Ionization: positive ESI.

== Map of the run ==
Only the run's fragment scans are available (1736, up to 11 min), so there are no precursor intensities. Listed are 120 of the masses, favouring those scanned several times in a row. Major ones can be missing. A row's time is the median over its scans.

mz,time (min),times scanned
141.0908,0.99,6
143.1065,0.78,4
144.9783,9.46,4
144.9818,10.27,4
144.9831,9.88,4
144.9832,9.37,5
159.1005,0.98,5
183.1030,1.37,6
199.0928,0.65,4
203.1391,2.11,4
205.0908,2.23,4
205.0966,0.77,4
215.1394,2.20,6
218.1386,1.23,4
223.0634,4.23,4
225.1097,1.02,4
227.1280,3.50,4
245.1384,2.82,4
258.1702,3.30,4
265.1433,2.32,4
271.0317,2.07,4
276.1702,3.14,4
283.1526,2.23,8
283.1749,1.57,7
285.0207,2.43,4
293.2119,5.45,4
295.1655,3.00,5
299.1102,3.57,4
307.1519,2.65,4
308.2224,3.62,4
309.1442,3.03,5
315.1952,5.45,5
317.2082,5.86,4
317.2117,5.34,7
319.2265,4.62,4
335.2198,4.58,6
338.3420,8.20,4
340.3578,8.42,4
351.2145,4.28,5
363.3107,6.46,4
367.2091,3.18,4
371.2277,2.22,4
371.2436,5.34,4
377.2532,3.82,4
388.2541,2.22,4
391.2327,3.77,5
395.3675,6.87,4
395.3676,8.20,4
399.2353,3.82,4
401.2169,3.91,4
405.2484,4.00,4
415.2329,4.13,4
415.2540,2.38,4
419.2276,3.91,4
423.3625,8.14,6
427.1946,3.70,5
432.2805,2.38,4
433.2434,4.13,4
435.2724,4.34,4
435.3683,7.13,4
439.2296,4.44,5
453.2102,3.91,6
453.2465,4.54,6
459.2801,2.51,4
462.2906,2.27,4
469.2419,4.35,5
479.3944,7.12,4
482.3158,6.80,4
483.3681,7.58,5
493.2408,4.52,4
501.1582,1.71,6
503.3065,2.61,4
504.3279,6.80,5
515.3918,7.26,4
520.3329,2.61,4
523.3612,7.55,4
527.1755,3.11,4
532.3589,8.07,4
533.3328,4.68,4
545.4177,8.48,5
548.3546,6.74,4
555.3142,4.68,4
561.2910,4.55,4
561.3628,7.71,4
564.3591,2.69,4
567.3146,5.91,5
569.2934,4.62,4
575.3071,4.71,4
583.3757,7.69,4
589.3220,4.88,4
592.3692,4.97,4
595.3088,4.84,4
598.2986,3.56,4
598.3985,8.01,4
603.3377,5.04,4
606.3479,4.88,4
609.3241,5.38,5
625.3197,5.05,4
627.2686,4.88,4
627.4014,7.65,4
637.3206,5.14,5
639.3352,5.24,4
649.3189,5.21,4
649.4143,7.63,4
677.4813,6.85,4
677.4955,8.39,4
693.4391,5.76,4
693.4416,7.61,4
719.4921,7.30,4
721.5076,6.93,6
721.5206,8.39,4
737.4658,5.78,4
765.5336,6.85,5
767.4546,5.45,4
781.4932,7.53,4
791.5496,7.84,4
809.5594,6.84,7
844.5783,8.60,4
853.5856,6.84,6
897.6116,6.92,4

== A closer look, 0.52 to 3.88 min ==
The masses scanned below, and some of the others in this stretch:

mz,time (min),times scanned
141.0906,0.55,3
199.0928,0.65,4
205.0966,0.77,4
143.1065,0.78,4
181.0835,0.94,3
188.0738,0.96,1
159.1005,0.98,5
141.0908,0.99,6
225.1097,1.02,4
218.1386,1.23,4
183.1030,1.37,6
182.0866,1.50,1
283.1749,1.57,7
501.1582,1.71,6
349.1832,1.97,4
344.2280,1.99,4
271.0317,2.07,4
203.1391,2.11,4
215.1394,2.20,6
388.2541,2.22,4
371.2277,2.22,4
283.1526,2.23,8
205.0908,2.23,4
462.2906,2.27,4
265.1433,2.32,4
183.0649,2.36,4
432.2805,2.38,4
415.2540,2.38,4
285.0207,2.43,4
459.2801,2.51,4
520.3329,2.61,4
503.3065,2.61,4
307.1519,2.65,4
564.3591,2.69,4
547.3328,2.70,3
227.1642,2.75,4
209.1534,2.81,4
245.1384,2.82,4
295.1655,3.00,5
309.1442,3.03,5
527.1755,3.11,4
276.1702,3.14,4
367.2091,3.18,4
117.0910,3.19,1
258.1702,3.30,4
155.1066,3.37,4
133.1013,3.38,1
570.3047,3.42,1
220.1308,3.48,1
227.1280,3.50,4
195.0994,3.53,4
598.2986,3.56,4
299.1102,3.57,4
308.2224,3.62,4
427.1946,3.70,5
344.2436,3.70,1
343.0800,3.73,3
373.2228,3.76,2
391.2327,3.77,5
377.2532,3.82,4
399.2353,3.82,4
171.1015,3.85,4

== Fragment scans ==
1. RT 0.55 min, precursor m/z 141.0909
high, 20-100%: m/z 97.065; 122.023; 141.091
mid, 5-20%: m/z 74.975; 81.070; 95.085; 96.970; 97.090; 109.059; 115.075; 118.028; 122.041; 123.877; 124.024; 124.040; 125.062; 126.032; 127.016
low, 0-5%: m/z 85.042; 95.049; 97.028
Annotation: The ion is C8H13O2+.
Fragment ions: 141.091 = C8H13O2+ precursor | 115.075 = C6H11O2+ loss of C2H2 | 97.065 = C6H9O+ loss of C2H4O | 97.028 = C5H5O2+ loss of C3H8 | 95.085 = C7H11+ loss of CH2O2 | 95.049 = C6H7O+ loss of C2H6O | 81.070 = C6H9+ loss of C2H4O2

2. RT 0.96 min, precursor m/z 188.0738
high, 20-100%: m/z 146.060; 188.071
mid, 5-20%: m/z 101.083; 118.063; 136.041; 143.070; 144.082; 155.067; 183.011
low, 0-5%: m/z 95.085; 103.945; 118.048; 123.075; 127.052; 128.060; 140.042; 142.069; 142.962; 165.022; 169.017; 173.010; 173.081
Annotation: By mass alone: 95.085 C7H11+. No confident formula. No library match.

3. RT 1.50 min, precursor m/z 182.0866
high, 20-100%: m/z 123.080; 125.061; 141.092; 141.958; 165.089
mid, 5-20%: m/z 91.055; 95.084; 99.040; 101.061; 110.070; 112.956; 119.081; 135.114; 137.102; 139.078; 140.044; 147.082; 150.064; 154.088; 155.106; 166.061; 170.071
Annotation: No confident formula. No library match.

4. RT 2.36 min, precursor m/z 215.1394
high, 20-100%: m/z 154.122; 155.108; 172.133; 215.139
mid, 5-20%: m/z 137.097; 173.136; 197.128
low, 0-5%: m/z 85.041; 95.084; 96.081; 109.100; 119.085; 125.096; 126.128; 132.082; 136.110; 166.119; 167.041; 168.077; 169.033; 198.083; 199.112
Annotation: Likely formula C10H18N2O3 ([M+H]+, ion C10H19N2O3+).
Candidates for C10H18N2O3 [M+H]+, with the chance of each: Dethiobiotin, CC1NC(=O)NC1CCCCCC(=O)O 37% | 2-[1-[(carbamoylamino)methyl]cyclohexyl]acetic acid, NC(=O)NCC1(CC(=O)O)CCCCC1 16% | other 47%
Fragment ions: 215.139 = C10H19N2O3+ precursor | 197.128 = C10H17N2O2+ loss of H2O | 172.133 = C9H18NO2+ loss of HNCO | 154.122 = C9H16NO+ loss of CH3NO2 | 137.097 = C9H13O+ loss of CH6N2O2 | 126.128 = C8H16N+ loss of C2H3NO3 | 125.096 = C8H13O+ loss of C2H6N2O2 | 119.085 = C9H11+ | 109.100 = C8H13+ | 96.081 = C6H10N+

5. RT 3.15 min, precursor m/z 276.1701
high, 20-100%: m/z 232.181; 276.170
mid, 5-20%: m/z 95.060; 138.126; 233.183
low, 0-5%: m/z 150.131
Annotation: The ion is C15H22N3O2+.
Candidates for C15H21N3O2 [M+H]+, with the chance of each: CCCCCc1cccn1C(Cc1cnc[nH]1)C(=O)O (in silico) 12% | other 88%
Fragment ions: 276.170 = C15H22N3O2+ precursor | 232.181 = C14H22N3+ loss of CO2 | 95.060 = C5H7N2+

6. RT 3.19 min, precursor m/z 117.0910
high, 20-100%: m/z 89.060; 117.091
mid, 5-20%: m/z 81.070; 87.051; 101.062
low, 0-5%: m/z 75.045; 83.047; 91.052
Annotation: Likely formula C6H12O2 ([M+H]+, ion C6H13O2+). A better scan would help confirm this.
Candidates for C6H12O2 [M+H]+, with the chance of each: hexanoate, CCCCCC(=O)O 33% | 4-Methylvaleric acid, CC(C)CCC(=O)O 6% | 2-Methylvaleric Acid, CCCC(C)C(=O)O 4% | 2,2-dimethylbutyric acid, CCC(C)(C)C(=O)O 3% | 2-ethylbutyric acid, CCC(CC)C(=O)O 3% | other 51%
Fragment ions: 117.091 = C6H13O2+ precursor | 89.060 = C4H9O2+ loss of C2H4 | 81.070 = C6H9+ loss of 2 H2O | 75.045 = C3H7O2+ loss of C3H6

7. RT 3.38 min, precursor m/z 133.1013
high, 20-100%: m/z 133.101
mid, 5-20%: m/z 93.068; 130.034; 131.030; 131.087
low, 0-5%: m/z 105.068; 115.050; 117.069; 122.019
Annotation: The ion is C10H13+.

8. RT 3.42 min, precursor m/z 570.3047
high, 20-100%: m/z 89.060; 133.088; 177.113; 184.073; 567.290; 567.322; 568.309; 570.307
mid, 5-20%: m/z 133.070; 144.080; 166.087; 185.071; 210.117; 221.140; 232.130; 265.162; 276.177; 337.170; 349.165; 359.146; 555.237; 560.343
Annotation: By mass alone: 144.080 C10H10N+, 89.060 C4H9O2+. Possible markers: 89.060 (polyethylene glycol unit). No confident formula. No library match.

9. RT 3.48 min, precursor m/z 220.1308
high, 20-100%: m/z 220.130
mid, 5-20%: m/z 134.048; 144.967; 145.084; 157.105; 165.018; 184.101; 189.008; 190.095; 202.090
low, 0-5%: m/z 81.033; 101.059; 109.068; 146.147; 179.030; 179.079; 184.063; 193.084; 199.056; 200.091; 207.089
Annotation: The ion is C11H19NNaO2+. This ion alone may not settle the call.

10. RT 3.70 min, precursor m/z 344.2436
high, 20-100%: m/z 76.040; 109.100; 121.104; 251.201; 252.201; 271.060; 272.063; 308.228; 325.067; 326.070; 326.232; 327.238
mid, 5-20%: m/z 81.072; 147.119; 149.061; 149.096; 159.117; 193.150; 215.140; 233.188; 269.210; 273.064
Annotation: Best ion formula, uncertain: C18H34NO5+. Some main peaks are unassigned, so the spectrum may be mixed.

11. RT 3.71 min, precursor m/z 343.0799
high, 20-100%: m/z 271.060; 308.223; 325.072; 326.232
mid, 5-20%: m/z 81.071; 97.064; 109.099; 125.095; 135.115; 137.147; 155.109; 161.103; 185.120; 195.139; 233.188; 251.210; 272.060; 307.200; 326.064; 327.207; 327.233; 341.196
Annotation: Best ion formula, uncertain: C18H15O7+. A better scan would help confirm this. Some main peaks are unassigned, so the spectrum may be mixed.

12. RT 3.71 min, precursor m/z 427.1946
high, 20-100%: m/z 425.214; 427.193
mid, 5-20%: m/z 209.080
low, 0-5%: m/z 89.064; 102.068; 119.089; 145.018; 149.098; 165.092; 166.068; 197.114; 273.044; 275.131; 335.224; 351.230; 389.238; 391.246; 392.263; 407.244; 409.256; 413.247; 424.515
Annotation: Best ion formula, uncertain: C19H32NaO9+. This ion alone may not settle the call.

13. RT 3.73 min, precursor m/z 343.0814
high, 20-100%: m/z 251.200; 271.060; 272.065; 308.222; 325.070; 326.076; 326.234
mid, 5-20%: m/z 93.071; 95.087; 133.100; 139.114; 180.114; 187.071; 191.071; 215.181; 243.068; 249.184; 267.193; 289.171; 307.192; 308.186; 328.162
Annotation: The ion is C18H15O7+. Some main peaks are unassigned, so the spectrum may be mixed.

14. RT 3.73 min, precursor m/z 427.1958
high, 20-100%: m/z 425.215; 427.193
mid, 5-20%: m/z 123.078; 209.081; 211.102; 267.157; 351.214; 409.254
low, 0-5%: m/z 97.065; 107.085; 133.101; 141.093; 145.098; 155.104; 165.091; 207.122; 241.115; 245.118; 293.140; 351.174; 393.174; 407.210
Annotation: By mass alone: 165.091 C10H13O2+, 133.101 C10H13+, 107.085 C8H11+, 97.065 C6H9O+. No confident formula. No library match.

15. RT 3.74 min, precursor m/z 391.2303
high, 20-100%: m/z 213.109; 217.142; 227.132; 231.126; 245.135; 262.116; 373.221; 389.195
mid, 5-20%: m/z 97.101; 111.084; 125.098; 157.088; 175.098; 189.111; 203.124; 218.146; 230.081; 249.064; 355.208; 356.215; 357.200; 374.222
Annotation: Best ion formula, uncertain: C20H33F2O5+. A better scan would help confirm this.

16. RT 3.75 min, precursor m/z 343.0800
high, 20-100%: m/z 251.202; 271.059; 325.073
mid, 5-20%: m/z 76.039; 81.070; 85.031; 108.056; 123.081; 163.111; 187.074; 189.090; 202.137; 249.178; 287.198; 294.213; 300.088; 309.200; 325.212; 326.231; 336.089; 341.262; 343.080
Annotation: Best ion formula, uncertain: C18H15O7+. A better scan would help confirm this.
Candidates for C18H14O7 [M+H]+, with the chance of each: Hydroxydihydrosterigmatocystin, COc1cc2c(c3oc4cccc(O)c4c(=O)c13)C1CC(O)OC1O2 11% | CC(O)C(=O)Oc1cc(O)c2c(=O)cc(-c3ccc(O)cc3)oc2c1 4% | other 85%
Fragment ions: 343.080 = C18H15O7+ precursor | 271.059 = C15H11O5+ loss of C3H4O2 | 187.074 = C12H11O2+ | 81.070 = C6H9+

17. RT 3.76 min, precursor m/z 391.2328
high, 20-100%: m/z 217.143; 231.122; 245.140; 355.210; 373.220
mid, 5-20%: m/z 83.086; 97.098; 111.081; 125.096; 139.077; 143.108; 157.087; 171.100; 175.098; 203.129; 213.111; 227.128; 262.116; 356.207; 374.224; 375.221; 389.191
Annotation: The ion is C19H35O8+.

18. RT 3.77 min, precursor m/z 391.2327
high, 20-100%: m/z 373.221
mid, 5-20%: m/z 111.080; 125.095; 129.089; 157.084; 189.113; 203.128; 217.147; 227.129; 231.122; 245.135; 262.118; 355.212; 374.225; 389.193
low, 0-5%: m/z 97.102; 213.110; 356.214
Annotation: Best ion formula, uncertain: C19H35O8+. A better scan would help confirm this.
Candidates for C19H34O8 [M+H]+, with the chance of each: CCC(CC(C)C(=O)OCC(O)COC(=O)CCCCCCO)C(=O)OC 13% | other 87%
Fragment ions: 373.221 = C19H33O7+ loss of H2O | 355.212 = C19H31O6+ loss of 2 H2O | 231.122 = C11H19O5+ | 203.128 = C10H19O4+ | 189.113 = C9H17O4+ | 111.080 = C7H11O+ | 97.102 = C7H13+

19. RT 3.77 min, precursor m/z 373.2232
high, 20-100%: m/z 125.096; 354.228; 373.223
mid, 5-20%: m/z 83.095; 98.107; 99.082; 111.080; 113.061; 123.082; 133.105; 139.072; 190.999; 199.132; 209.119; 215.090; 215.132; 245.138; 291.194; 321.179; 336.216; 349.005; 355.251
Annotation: Best ion formula, uncertain: C19H33O7+. A better scan would help confirm this.

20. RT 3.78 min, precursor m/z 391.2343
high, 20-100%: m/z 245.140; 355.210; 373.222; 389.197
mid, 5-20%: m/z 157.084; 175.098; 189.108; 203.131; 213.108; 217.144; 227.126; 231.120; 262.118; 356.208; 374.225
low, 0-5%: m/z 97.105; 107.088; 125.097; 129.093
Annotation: Best ion formula, uncertain: C19H35O8+. A better scan would help confirm this.
Candidates for C19H34O8 [M+H]+, with the chance of each: CCC(CC(C)C(=O)OCC(O)COC(=O)CCCCCCO)C(=O)OC 13% | other 87%
Fragment ions: 373.222 = C19H33O7+ loss of H2O | 355.210 = C19H31O6+ loss of 2 H2O | 227.126 = C12H19O4+ | 217.144 = C11H21O4+

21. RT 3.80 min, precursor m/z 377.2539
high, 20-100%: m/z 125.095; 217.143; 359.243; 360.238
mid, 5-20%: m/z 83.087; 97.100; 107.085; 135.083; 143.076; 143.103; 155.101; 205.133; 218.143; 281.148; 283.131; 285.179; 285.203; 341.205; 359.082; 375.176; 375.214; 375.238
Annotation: Best ion formula, uncertain: C19H37O7+. A better scan would help confirm this.
Candidates for C19H36O7 [M+H]+, with the chance of each: CC(C)(CCCCOCCCCC(C)(C)C(=O)OCC(O)CO)C(=O)O (in silico) 9% | CCCC(CCC)(OCC(CO)OC(CCC)(CCC)C(=O)O)C(=O)O 4% | CCCC(CCC)(OCC(O)COC(CCC)(CCC)C(=O)O)C(=O)O 4% | other 83%
Fragment ions: 359.243 = C19H35O6+ loss of H2O | 217.143 = C11H21O4+ | 107.085 = C8H11+ | 97.100 = C7H13+

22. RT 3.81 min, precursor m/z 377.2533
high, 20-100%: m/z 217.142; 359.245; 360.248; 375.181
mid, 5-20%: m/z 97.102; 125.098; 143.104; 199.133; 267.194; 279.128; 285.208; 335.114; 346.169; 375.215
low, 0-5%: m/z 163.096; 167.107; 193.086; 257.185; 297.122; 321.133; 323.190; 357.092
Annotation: Best ion formula, uncertain: C19H37O7+. A better scan would help confirm this.

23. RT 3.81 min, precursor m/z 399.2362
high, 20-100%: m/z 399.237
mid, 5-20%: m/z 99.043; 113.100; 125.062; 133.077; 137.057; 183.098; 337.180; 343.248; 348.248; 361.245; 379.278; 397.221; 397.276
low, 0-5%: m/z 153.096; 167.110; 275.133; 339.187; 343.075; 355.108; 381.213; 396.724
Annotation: Best ion formula, uncertain: C21H35O7+. A better scan would help confirm this.

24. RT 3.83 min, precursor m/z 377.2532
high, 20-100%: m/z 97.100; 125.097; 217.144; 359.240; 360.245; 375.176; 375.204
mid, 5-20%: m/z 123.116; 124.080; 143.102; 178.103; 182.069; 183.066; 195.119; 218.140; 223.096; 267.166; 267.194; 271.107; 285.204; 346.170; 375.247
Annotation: Likely formula C19H36O7 ([M+H]+, ion C19H37O7+).

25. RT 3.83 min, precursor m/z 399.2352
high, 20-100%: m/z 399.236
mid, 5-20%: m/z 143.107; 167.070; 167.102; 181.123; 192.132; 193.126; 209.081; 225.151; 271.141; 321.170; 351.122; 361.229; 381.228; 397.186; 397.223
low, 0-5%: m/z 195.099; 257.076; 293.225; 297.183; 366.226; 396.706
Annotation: Comes out with scan 24, and the two masses fit one molecule, C19H36O7, as [M+H]+ there and [M+Na]+ here. So this ion is probably C19H36NaO7+.

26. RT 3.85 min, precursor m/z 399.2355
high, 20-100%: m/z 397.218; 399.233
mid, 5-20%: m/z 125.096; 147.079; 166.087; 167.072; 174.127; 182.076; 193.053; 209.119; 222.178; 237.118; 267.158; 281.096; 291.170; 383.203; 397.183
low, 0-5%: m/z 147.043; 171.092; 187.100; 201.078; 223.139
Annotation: Appears at about the same time as scan 24, and the two masses fit one molecule, C19H36O7, as [M+H]+ there and [M+Na]+ here. Going by this scan only: By mass alone: 174.127 C12H16N+. No confident formula. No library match.

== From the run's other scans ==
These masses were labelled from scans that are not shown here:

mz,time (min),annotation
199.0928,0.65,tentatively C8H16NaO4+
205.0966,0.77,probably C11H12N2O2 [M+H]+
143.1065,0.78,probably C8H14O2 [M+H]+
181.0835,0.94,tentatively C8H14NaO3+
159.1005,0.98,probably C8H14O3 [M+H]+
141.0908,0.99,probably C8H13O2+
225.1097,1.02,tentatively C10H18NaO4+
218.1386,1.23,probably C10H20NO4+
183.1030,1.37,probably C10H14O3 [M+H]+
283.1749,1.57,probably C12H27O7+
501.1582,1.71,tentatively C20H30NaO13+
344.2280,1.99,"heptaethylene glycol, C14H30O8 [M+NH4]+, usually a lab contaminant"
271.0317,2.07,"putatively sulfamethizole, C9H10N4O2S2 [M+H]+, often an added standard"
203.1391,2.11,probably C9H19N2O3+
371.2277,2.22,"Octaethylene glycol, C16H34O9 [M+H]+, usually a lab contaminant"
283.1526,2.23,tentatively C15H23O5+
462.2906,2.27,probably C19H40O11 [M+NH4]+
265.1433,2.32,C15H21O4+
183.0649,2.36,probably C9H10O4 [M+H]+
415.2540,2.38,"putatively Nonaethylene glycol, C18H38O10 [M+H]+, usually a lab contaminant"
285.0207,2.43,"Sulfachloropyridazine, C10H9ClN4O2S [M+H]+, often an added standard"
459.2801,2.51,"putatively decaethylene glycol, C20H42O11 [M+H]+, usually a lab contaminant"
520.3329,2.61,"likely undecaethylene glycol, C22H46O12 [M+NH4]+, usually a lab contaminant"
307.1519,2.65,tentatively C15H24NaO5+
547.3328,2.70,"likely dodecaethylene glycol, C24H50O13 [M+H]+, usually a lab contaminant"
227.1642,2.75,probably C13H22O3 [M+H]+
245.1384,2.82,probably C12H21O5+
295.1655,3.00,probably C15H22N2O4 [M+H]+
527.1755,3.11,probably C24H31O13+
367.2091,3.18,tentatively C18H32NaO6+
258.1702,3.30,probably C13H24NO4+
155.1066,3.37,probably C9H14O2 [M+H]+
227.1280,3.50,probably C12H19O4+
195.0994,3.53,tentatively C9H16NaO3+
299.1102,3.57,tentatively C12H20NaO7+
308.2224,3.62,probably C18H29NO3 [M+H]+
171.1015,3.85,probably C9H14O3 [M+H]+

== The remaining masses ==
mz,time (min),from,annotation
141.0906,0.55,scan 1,C8H13O2+
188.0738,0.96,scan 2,no label
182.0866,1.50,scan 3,no label
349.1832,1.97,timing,"probably [M+Na]+ of the molecule that gives 344.2280 (heptaethylene glycol), usually a lab contaminant"
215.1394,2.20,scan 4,probably C10H18N2O3 [M+H]+
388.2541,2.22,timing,"probably [M+NH4]+ of the molecule that gives 371.2277 (Octaethylene glycol), usually a lab contaminant"
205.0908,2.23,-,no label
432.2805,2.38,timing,"probably [M+NH4]+ of the molecule that gives 415.2540 (putatively Nonaethylene glycol), usually a lab contaminant"
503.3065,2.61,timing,"probably [M+H]+ of the molecule that gives 520.3329 (likely undecaethylene glycol), usually a lab contaminant"
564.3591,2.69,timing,"probably [M+NH4]+ of the molecule that gives 547.3328 (likely dodecaethylene glycol), usually a lab contaminant"
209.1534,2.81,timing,probably [M+H-H2O]+ of the molecule that gives 227.1642 (C13H22O3)
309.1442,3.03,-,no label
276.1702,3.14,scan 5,C15H22N3O2+
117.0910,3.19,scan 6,probably C6H12O2 [M+H]+
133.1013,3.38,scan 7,probably C10H13+
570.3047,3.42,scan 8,no label
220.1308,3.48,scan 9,probably C11H19NNaO2+
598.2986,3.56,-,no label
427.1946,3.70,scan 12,tentatively C19H32NaO9+
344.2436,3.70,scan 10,tentatively C18H34NO5+ (the spectrum may be mixed)
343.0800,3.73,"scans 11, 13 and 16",tentatively C18H15O7+ (the spectrum may be mixed)
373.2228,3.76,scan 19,tentatively C19H33O7+
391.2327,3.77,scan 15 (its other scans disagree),tentatively C20H33F2O5+
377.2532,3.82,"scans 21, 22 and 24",probably C19H36O7 [M+H]+
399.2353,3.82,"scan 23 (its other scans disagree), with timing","tentatively C21H35O7+, though it may just be [M+Na]+ of the molecule that gives 377.2532 (C19H36O7)"

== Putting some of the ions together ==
- At 1.99 min, 2 masses probably come from one molecule, heptaethylene glycol (C14H30O8), usually a lab contaminant: 344.2280 [M+NH4]+ and 349.1832 [M+Na]+.
- At 2.22 min, 2 masses probably come from one molecule, Octaethylene glycol (C16H34O9), usually a lab contaminant: 371.2277 [M+H]+ and 388.2541 [M+NH4]+.
- At 2.38 min, 2 masses probably come from one molecule, putatively Nonaethylene glycol (C18H38O10), usually a lab contaminant: 415.2540 [M+H]+ and 432.2805 [M+NH4]+.
- At 2.61 min, 2 masses probably come from one molecule, likely undecaethylene glycol (C22H46O12), usually a lab contaminant: 520.3329 [M+NH4]+ and 503.3065 [M+H]+.
- At 2.70 min, 2 masses probably come from one molecule, likely dodecaethylene glycol (C24H50O13), usually a lab contaminant: 547.3328 [M+H]+ and 564.3591 [M+NH4]+.
- At 2.75 min, 2 masses probably come from one molecule, C13H22O3: 227.1642 [M+H]+ and 209.1534 [M+H-H2O]+.